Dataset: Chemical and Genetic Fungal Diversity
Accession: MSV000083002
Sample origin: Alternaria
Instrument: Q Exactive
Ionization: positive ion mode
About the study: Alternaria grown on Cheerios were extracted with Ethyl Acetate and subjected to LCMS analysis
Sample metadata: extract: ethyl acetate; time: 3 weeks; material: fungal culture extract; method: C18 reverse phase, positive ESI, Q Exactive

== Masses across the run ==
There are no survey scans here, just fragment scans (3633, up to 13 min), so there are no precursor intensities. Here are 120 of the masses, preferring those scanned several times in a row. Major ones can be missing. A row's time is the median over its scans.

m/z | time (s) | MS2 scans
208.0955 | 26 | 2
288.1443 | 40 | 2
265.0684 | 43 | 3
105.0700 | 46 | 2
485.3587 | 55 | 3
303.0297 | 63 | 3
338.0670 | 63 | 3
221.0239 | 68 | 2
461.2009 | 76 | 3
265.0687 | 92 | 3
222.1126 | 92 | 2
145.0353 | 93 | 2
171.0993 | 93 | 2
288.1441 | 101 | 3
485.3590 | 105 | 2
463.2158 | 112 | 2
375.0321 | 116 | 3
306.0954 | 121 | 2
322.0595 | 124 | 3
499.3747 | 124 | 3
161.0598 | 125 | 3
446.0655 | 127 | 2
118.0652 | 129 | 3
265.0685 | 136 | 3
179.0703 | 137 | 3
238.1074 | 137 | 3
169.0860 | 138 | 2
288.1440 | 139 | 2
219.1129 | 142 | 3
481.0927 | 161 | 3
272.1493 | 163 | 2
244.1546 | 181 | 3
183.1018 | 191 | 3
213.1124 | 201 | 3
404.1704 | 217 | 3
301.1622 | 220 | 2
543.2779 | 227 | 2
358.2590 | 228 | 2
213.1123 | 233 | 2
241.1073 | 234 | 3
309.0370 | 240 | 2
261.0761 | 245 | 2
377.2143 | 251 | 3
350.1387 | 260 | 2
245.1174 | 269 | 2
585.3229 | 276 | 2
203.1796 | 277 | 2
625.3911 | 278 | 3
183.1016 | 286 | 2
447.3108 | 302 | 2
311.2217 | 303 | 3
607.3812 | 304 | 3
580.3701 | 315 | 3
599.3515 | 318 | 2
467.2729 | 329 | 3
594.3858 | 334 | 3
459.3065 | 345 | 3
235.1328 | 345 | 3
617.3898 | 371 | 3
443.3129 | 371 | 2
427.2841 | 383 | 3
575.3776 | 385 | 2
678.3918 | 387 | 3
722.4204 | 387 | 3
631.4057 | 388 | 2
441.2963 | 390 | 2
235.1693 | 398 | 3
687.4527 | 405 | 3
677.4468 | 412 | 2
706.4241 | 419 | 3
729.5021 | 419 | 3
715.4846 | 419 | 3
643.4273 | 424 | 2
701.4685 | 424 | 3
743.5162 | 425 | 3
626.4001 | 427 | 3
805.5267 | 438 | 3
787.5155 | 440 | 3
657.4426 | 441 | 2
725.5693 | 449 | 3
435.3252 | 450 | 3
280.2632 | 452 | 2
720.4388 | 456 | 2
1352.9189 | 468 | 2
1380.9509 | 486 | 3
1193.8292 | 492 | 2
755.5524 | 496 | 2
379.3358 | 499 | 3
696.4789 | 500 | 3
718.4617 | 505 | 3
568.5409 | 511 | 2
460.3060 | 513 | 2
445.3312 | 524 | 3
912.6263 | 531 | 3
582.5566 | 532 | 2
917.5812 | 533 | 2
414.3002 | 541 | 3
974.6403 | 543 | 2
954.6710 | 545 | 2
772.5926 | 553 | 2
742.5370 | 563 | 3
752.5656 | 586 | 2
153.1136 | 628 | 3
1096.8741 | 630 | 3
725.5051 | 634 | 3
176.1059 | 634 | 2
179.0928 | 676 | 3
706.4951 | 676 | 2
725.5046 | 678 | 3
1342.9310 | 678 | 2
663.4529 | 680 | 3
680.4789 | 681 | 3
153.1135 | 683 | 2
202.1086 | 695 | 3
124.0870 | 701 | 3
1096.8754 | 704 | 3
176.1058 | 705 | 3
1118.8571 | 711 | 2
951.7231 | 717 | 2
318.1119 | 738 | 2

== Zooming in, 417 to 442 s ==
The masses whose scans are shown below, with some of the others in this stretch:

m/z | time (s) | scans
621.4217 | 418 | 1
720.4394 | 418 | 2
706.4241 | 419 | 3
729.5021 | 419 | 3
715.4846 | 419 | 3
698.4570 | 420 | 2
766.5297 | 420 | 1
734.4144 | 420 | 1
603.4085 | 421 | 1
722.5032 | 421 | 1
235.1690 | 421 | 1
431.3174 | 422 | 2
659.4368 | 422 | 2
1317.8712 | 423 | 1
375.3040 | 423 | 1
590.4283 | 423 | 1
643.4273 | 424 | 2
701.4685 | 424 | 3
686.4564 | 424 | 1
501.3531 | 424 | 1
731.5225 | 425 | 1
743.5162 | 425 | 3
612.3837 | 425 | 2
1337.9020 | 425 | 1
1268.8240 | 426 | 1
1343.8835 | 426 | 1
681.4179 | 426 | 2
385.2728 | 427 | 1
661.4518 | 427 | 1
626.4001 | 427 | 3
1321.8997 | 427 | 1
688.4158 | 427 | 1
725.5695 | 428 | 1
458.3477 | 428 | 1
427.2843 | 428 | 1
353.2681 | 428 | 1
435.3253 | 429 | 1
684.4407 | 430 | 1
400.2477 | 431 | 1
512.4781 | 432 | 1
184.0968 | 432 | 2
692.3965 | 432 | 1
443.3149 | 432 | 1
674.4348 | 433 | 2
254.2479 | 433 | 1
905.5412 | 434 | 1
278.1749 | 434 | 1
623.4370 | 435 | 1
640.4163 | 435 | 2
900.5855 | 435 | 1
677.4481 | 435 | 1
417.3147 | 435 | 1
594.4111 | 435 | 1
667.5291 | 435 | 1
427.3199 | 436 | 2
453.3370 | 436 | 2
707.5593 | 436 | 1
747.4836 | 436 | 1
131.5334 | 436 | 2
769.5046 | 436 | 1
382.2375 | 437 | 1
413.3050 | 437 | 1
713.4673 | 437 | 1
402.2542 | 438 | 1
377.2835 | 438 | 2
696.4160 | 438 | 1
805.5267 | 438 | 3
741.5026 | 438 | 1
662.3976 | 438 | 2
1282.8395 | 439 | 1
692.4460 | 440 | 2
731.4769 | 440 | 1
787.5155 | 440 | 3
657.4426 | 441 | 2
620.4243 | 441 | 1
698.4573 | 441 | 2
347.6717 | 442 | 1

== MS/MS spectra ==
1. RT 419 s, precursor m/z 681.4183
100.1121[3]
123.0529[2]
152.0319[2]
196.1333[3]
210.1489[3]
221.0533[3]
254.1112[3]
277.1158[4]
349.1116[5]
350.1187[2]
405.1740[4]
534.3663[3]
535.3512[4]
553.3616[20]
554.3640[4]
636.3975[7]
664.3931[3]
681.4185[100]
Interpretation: Likely formula C36H58N4O7 ([M+Na]+, ion C36H58N4NaO7+).
Candidates for C36H58N4O7 [M+Na]+, with the chance of each: Fusaristatin A, C=C1NC(=O)C(C)C(CCC(C)C(=O)C=CC(C)=CCCC(C)CCCCCC)OC(=O)C(CCC(N)=O)NC(=O)C(C)CNC1=O, p=0.50; something else, p=0.50

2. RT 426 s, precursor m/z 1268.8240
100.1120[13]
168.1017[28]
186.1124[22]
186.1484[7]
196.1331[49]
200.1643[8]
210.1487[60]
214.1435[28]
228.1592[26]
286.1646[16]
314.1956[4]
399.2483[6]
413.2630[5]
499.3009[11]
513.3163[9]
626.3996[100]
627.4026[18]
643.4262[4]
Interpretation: Likely formula C32H55N3O9 ([2M+NH4]+, ion C64H114N7O18+). Another ion of the same compound would help confirm this.

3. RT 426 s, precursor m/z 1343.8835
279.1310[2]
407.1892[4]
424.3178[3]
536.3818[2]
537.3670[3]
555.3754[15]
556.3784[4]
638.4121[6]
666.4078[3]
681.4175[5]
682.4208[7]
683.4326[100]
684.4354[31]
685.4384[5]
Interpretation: The ion is C72H120N8NaO14+. Another ion of the same compound would help confirm this. Much of the strong signal is not assigned to this ion.

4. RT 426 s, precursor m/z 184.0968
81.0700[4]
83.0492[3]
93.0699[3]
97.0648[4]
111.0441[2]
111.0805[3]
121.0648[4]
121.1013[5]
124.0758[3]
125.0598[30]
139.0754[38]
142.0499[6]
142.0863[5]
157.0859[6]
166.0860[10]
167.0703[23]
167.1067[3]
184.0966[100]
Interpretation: Likely formula C9H13NO3 ([M+H]+, ion C9H14NO3+).
Candidates for C9H13NO3 [M+H]+, with the chance of each: 3-Aipta, CC(=O)C1=C(O)C(C(C)C)NC1=O, p=0.15; something else, p=0.85

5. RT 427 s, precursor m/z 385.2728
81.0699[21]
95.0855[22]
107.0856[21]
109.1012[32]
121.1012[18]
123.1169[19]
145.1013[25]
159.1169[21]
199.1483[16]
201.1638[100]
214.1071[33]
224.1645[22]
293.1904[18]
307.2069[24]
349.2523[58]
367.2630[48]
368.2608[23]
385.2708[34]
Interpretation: The ion is C25H37O3+.

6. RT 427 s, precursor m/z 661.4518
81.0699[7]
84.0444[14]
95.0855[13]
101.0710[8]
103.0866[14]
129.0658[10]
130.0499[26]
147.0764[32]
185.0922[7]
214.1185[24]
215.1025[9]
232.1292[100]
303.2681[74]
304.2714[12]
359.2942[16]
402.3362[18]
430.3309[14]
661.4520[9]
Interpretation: Likely formula C36H60N4O7 ([M+H]+, ion C36H61N4O7+). Likely class: Peptidomimetics.
Candidates for C36H60N4O7 [M+H]+, with the chance of each: CCCCCCC(C)CCC=C(C)C=CC(=O)C(C)CCC1OC(=O)C(CCC(N)=O)NC(=O)C(C)CNC(=O)C(C)NC(=O)C1C (in silico), p=0.13; C=C1NC(=O)C(C)C(CCC(C)C(=O)C=CC(C)CCC(C)CCCCCCC)OC(=O)C(CCC(N)=O)NC(=O)C(C)CNC1=O (in silico), p=0.03; something else, p=0.84

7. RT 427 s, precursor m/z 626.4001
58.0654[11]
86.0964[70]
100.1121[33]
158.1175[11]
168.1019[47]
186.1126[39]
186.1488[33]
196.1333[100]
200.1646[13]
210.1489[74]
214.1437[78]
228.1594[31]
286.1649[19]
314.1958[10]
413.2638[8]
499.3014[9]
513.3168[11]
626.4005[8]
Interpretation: Comes out with scan 2, and the two masses fit one molecule, C32H55N3O9, as [2M+NH4]+ there and [M+H]+ here. The ion is then C32H56N3O9+.

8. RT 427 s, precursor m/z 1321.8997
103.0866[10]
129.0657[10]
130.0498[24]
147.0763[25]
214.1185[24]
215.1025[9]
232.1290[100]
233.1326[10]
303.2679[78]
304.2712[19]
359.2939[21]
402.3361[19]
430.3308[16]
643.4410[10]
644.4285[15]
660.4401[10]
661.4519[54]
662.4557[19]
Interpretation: Appears at about the same time as scan 6, and together they fit one molecule, C36H60N4O7, as [M+H]+ there and [2M+H]+ here. That would make the ion C72H121N8O14+.

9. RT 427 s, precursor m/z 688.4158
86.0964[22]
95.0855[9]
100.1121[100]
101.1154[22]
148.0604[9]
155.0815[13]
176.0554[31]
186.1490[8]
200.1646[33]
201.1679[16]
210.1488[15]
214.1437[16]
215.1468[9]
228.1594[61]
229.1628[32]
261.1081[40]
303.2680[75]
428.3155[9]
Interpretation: Fragments with one fitting formula: 155.0815 C7H11N2O2+, 100.1121 C6H14N+, 95.0855 C7H11+, 86.0964 C5H12N+.

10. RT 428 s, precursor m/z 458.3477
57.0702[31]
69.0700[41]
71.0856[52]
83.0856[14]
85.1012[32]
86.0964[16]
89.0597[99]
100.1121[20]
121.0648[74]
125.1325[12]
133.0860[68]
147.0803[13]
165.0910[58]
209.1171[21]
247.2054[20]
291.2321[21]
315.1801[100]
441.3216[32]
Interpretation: The ion is C25H48NO6+. Likely class: Benzene and substituted derivatives.

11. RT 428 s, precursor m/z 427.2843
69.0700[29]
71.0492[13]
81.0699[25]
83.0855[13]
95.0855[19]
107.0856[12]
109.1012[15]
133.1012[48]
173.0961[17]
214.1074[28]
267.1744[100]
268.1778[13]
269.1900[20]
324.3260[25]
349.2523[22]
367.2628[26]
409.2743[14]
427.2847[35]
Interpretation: Tentative composition C27H39O4+.

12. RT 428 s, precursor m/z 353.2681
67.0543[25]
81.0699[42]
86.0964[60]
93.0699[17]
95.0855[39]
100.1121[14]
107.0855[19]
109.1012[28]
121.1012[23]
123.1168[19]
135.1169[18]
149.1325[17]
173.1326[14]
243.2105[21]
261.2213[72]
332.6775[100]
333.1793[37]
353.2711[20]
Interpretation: Fragments with one fitting formula: 109.1012 C8H13+, 95.0855 C7H11+, 86.0964 C5H12N+, 81.0699 C6H9+, 67.0543 C5H7+.

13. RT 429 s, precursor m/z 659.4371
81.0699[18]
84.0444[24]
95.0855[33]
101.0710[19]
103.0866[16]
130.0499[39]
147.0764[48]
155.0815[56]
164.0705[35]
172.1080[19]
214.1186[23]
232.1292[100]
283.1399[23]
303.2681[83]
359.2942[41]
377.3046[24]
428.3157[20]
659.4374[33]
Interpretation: Appears at about the same time as scan 1, and together they fit one molecule, C36H58N4O7, as [M+Na]+ there and [M+H]+ here. Assigned ions: 303.2681 C21H35O+, 232.1292 C9H18N3O4+, 155.0815 C7H11N2O2+. [M+H]+ of C36H58N4O7; a weak lead is Fusaristatin A, C=C1NC(=O)C(C)C(CCC(C)C(=O)C=CC(C)=CCCC(C)CCCCCC)OC(=O)C(CCC(N)=O)NC(=O)C(C)CNC1=O or something close to it.

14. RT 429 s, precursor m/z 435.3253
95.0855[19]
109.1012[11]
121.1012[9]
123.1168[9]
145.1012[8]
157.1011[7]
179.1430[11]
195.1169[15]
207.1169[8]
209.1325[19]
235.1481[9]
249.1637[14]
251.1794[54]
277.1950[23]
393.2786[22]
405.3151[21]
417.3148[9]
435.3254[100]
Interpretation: The ion is C30H43O2+.

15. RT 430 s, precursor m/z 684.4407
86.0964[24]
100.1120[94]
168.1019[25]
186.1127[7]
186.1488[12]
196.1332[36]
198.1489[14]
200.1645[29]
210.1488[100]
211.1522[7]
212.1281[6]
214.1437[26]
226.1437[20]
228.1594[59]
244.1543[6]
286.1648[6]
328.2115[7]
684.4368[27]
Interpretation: Likely formula C35H61N3O10 ([M+H]+, ion C35H62N3O10+). Likely class: Peptidomimetics.

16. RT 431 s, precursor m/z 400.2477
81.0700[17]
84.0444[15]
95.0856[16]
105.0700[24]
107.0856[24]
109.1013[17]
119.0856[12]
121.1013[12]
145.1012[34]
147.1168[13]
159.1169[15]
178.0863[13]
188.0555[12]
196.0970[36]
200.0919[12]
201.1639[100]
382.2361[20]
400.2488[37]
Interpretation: Assigned product ions: 201.1639 C15H21+, 196.0970 C10H14NO3+. C24H33NO4, [M+H]+: Altersetin or an isomer (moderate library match). C1(=O)C(=C(O)C2(C)C(C=CC=CC)C=CC3CC(C)CCC32)C(O)=NC1C(C)O The isomer CC=CC=CC1C=CC2CC(C)CCC2C1(C)C(=O)c1c(O)[nH]c(C(C)O)c1O fits about as well.

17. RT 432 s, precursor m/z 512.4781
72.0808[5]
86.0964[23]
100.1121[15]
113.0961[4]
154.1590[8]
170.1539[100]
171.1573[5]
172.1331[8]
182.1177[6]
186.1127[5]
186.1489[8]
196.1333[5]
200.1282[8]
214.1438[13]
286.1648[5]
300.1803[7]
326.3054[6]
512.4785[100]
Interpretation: Formula only (level 4): C30H61N3O3, [M+H]+.

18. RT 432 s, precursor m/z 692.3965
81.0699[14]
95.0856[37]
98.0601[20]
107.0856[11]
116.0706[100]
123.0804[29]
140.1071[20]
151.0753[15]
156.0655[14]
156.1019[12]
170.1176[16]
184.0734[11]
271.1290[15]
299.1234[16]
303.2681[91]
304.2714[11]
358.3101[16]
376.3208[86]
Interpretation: Fragments with one fitting formula: 140.1071 C8H14NO+, 123.0804 C8H11O+, 116.0706 C5H10NO2+, 98.0601 C5H8NO+, 95.0856 C7H11+.

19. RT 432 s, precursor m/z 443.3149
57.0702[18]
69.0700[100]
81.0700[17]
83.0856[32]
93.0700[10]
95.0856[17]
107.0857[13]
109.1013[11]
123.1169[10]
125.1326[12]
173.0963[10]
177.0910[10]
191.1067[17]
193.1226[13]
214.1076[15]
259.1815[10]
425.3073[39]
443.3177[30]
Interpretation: The ion is C28H43O4+.

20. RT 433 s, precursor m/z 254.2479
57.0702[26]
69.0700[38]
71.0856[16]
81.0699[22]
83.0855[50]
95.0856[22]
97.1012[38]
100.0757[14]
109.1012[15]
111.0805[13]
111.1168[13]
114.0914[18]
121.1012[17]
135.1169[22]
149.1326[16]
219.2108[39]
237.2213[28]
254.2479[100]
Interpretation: Assigned ions: 219.2108 C16H27+, 97.1012 C7H13+, 83.0855 C6H11+, 69.0700 C5H9+. The ion is C16H32NO+. Likely class: Fatty Acyls.

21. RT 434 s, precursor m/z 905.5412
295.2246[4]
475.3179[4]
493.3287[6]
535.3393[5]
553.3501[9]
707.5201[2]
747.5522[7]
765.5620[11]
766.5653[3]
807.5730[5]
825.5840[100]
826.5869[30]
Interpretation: [M+Na]+ of C48H82O12S; a weak lead is CC(=O)OC1C(O)C2=C(CCC3C2(C)CC(OC(=O)CCCCCCCCCCCCCCCO)C(OS(=O)(=O)O)C3(C)C)C2CCC(C(C)CCC3(C(C)(C)O)CO3)C21C or something close to it.
Candidates for C48H82O12S [M+Na]+, with the chance of each: CC(=O)OC1C(O)C2=C(CCC3C2(C)CC(OC(=O)CCCCCCCCCCCCCCCO)C(OS(=O)(=O)O)C3(C)C)C2CCC(C(C)CCC3(C(C)(C)O)CO3)C21C, p=0.36; CCCCCCCC(O)CCCCCCCC(=O)OC1CC2(C)C3=C(CCC2C(C)(C)C1OS(=O)(=O)O)C1CCC(C(C)CCC2(C(C)(C)O)CO2)C1(C)C(OC(C)=O)C3O, p=0.07; something else, p=0.57

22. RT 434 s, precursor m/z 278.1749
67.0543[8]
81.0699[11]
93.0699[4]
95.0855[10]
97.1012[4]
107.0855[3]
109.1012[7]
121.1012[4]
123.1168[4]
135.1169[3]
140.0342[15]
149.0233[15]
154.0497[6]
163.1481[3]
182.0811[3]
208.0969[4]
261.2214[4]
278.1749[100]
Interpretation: Fragments: 149.0233 C8H5O3+, 140.0342 C6H6NO3+, 81.0699 C6H9+. Likely formula C16H23NO3 ([M+H]+, ion C16H24NO3+).
Candidates for C16H23NO3 [M+H]+, with the chance of each: Cordypyridone B, C=CC1(C)CC(C)CC(C)C1c1c(O)ccn(O)c1=O, p=0.18; CC1CC(C)C2c3c(ccn(O)c3=O)OC(C)C2(C)C1, p=0.08; Asperpyridone A, COn1ccc2c(c1=O)C1C(C)CC(C)CC1C(C)O2, p=0.04; Hypocrellutin A, CC1CC(C)C2c3c(ccn(O)c3=O)OC(C)(C1)C2C, p=0.04; Methyl pyridoxatin, C=CC1CC(C)CC(C)C1c1c(O)ccn(OC)c1=O, p=0.03; something else, p=0.63

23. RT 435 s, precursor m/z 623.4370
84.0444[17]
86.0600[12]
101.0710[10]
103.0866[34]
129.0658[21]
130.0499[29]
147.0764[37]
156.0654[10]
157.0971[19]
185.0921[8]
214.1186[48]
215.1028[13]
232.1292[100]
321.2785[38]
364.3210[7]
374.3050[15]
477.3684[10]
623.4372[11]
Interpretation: Assigned ions: 321.2785 C21H37O2+, 232.1292 C9H18N3O4+, 214.1186 C9H16N3O3+, 147.0764 C5H11N2O3+. Likely formula C33H58N4O7 ([M+H]+, ion C33H59N4O7+). Likely class: Peptidomimetics.

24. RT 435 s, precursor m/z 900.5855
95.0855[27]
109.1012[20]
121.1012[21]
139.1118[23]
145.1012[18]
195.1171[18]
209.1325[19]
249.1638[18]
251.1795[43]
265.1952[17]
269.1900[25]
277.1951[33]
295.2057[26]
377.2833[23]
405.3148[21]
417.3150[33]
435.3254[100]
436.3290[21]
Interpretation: Appears at about the same time as scan 21, and together they fit one molecule, C48H82O12S, as [M+Na]+ there and [M+NH4]+ here. So this ion is probably C48H86NO12S+.
Candidates for C48H82O12S [M+NH4]+, with the chance of each: CC(=O)OC1C(O)C2=C(CCC3C2(C)CC(OC(=O)CCCCCCCCCCCCCCCO)C(OS(=O)(=O)O)C3(C)C)C2CCC(C(C)CCC3(C(C)(C)O)CO3)C21C, p=0.47; CCCCCCCC(O)CCCCCCCC(=O)OC1CC2(C)C3=C(CCC2C(C)(C)C1OS(=O)(=O)O)C1CCC(C(C)CCC2(C(C)(C)O)CO2)C1(C)C(OC(C)=O)C3O, p=0.11; something else, p=0.42

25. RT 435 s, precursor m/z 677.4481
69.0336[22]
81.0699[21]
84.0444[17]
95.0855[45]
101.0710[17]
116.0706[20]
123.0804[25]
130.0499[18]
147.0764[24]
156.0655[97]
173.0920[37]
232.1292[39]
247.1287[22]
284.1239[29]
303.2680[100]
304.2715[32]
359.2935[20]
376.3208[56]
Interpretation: Tentative composition C36H61N4O8+.

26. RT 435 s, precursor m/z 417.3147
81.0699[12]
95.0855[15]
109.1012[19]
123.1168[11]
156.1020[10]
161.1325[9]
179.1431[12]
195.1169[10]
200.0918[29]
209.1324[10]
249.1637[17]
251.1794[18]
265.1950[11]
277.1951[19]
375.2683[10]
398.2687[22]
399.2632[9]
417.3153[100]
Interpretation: Tentative composition C30H41O+. Another ion of the same compound would help confirm this.

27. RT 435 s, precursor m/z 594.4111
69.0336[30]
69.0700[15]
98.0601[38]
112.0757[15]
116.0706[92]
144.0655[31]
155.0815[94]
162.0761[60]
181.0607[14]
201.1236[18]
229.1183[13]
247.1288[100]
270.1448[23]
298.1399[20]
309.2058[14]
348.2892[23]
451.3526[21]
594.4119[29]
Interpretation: Likely formula C32H55N3O7 ([M+H]+, ion C32H56N3O7+).

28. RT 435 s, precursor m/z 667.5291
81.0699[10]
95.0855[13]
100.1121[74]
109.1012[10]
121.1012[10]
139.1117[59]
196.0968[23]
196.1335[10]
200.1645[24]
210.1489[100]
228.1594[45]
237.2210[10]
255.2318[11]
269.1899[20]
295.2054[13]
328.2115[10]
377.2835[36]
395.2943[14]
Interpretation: Candidate ion formulas, none certain: C35H75N2O7S+, score 0.09. Fragments with one fitting formula: 139.1117 C9H15O+, 121.1012 C9H13+, 109.1012 C8H13+, 100.1121 C6H14N+, 95.0855 C7H11+.

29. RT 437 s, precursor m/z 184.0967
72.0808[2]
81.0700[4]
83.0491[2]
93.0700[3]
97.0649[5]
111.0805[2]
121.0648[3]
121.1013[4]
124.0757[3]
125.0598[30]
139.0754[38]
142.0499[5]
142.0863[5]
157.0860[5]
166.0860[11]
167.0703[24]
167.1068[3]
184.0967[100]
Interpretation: Assigned product ions: 167.0703 C9H11O3+, 166.0860 C9H12NO2+, 157.0860 C8H13O3+, 142.0499 C6H8NO3+, 139.0754 C8H11O2+, 125.0598 C7H9O2+. Likely formula C9H13NO3 ([M+H]+, ion C9H14NO3+).
Candidates for C9H13NO3 [M+H]+, with the chance of each: 3-Aipta, CC(=O)C1=C(O)C(C(C)C)NC1=O, p=0.15; something else, p=0.85

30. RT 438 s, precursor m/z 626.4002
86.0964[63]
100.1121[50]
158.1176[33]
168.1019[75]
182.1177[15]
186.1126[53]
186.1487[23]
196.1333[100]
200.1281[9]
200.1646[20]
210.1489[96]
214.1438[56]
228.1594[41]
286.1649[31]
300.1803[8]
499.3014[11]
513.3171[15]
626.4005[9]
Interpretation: Comes out with scan 2, and together they fit one molecule, C32H55N3O9, as [2M+NH4]+ there and [M+H]+ here. The ion is then C32H56N3O9+.

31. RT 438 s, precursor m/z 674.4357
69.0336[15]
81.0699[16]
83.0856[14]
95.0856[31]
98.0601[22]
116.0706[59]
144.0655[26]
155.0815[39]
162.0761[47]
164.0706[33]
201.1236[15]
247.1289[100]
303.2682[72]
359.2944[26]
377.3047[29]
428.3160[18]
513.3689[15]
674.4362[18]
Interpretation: Assigned product ions: 303.2682 C21H35O+, 247.1289 C10H19N2O5+, 116.0706 C5H10NO2+. [M+H]+ of C37H59N3O8; a weak lead is Fusaristatin B, C=C1NC(=O)C(C)C(CCC(C)C(=O)C=CC(C)=CCCC(C)CCCCCC)OC(=O)C(CCCC(=O)O)NC(=O)C(C)CNC1=O or something close to it.
Candidates for C37H59N3O8 [M+H]+, with the chance of each: Fusaristatin B, C=C1NC(=O)C(C)C(CCC(C)C(=O)C=CC(C)=CCCC(C)CCCCCC)OC(=O)C(CCCC(=O)O)NC(=O)C(C)CNC1=O, p=0.38; something else, p=0.62

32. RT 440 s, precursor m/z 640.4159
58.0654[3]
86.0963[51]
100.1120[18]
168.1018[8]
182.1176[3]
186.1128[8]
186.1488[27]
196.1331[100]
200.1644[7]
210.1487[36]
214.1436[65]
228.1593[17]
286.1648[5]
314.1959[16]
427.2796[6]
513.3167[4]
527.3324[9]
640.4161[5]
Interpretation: [M+H]+ of C33H57N3O9. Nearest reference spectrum Enniatin B, C(C)(C)C1C(=O)OC(C(C)C)C(=O)N(C)C(C(C)C)C(=O)OC(C(C)C)C(=O)N(C)C(C(C)C)C(=O)OC(C(C)C)C(=O)N1C; the fit is partial, so an isomer is as likely.

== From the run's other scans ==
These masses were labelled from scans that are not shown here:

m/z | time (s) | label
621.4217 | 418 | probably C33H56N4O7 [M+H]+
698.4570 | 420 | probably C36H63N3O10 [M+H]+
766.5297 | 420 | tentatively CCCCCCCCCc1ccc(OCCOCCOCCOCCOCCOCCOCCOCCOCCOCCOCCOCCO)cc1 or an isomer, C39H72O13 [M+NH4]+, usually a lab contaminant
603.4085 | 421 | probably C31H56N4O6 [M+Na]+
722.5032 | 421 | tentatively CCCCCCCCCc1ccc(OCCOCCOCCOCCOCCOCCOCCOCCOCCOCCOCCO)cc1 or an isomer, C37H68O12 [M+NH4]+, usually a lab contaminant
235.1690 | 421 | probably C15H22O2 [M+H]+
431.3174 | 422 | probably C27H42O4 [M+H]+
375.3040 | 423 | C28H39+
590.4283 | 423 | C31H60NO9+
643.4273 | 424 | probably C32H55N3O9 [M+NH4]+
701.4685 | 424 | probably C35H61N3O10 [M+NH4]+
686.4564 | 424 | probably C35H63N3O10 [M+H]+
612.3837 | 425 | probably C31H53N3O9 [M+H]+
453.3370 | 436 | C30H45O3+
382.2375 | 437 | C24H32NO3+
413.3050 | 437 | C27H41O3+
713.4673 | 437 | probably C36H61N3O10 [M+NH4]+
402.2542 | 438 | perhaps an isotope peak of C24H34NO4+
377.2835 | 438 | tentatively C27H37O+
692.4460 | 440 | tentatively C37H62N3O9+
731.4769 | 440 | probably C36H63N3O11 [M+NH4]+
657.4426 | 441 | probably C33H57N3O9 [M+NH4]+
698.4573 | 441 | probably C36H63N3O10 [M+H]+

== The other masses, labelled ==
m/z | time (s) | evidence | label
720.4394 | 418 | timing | probably [M+Na]+ of the molecule that gives 698.4570 (C36H63N3O10)
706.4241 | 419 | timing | probably [M+Na]+ of the molecule that gives 701.4685 (C35H61N3O10)
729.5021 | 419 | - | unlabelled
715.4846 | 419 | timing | probably [M+NH4]+ of the molecule that gives 698.4570 (C36H63N3O10)
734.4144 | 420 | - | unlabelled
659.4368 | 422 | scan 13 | tentatively Fusaristatin A or an isomer, C36H58N4O7 [M+H]+
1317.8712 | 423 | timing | probably [2M+H]+ of the molecule that gives 659.4368 (tentatively Fusaristatin A or an isomer)
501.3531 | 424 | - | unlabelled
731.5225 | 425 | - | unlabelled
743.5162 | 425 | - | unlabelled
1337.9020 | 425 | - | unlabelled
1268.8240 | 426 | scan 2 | probably C32H55N3O9 [2M+NH4]+
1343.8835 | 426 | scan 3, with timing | probably [2M+Na]+ of the molecule that gives 661.4518 (C36H60N4O7)
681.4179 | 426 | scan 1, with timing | probably [M+Na]+ of the molecule that gives 659.4368 (tentatively Fusaristatin A or an isomer)
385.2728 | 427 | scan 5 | C25H37O3+
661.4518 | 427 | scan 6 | probably C36H60N4O7 [M+H]+
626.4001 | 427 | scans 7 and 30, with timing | probably [M+H]+ of the molecule that gives 643.4273 (C32H55N3O9)
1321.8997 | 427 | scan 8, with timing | probably [2M+H]+ of the molecule that gives 661.4518 (C36H60N4O7)
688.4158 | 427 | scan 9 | unlabelled
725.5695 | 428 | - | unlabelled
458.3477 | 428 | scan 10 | C25H48NO6+
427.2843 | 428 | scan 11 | tentatively C27H39O4+
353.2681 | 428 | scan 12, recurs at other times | unlabelled (perhaps background, or a peak's tail)
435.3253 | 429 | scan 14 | C30H43O2+
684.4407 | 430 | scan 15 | probably C35H61N3O10 [M+H]+
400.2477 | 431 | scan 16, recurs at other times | tentatively Altersetin or an isomer, C24H33NO4 [M+H]+ (perhaps background, or a peak's tail)
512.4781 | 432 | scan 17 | probably C30H61N3O3 [M+H]+
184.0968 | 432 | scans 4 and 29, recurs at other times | probably C9H13NO3 [M+H]+ (perhaps background, or a peak's tail)
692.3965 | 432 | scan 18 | unlabelled
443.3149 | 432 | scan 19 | C28H43O4+
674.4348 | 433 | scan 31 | tentatively Fusaristatin B or an isomer, C37H59N3O8 [M+H]+
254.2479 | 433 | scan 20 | C16H32NO+
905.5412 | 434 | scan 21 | tentatively CC(=O)OC1C(O)C2=C(CCC3C2(C)CC(OC(=O)CCCCCCCCCCCCCCCO)C(OS(=O)(=O)O)C3(C)C)C2CCC(C(C)CCC3(C(C)(C)O)CO3)C21C or an isomer, C48H82O12S [M+Na]+
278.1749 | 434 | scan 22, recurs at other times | probably C16H23NO3 [M+H]+ (perhaps background, or a peak's tail)
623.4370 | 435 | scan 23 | probably C33H58N4O7 [M+H]+
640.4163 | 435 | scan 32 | tentatively Enniatin B or an isomer, C33H57N3O9 [M+H]+
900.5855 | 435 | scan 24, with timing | probably [M+NH4]+ of the molecule that gives 905.5412 (C48H82O12S)
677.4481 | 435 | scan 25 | tentatively C36H61N4O8+
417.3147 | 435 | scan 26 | tentatively C30H41O+
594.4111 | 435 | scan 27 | probably C32H55N3O7 [M+H]+
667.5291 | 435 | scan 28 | unlabelled
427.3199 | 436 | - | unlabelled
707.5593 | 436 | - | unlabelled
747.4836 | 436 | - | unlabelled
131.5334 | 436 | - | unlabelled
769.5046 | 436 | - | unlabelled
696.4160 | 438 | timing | probably [M+Na]+ of the molecule that gives 674.4348 (tentatively Fusaristatin B or an isomer)
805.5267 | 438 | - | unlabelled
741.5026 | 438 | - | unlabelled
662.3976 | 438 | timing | probably [M+Na]+ of the molecule that gives 640.4163 (tentatively Enniatin B or an isomer)
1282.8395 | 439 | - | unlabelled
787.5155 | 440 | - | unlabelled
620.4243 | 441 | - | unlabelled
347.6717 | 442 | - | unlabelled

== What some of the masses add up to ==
- At 420 s, 3 masses probably come from one molecule, C36H63N3O10: 698.4570 [M+H]+, 720.4394 [M+Na]+ and 715.4846 [M+NH4]+.
- At 422 s, 3 masses probably come from one molecule, tentatively Fusaristatin A or an isomer (C36H58N4O7): 659.4368 [M+H]+, 681.4179 [M+Na]+ and 1317.8712 [2M+H]+.
- At 424 s, 2 masses probably come from one molecule, C32H55N3O9: 643.4273 [M+NH4]+ and 626.4001 [M+H]+.
- At 424 s, 2 masses probably come from one molecule, C35H61N3O10: 701.4685 [M+NH4]+ and 706.4241 [M+Na]+.
- At 427 s, 3 masses probably come from one molecule, C36H60N4O7: 661.4518 [M+H]+, 1321.8997 [2M+H]+ and 1343.8835 [2M+Na]+.
- At 433 s, 2 masses probably come from one molecule, tentatively Fusaristatin B or an isomer (C37H59N3O8): 674.4348 [M+H]+ and 696.4160 [M+Na]+.
- At 434 s, 2 masses probably come from one molecule, tentatively CC(=O)OC1C(O)C2=C(CCC3C2(C)CC(OC(=O)CCCCCCCCCCCCCCCO)C(OS(=O)(=O)O)C3(C)C)C2CCC(C(C)CCC3(C(C)(C)O)CO3)C21C or an isomer (C48H82O12S): 905.5412 [M+Na]+ and 900.5855 [M+NH4]+.
- At 435 s, 2 masses probably come from one molecule, tentatively Enniatin B or an isomer (C33H57N3O9): 640.4163 [M+H]+ and 662.3976 [M+Na]+.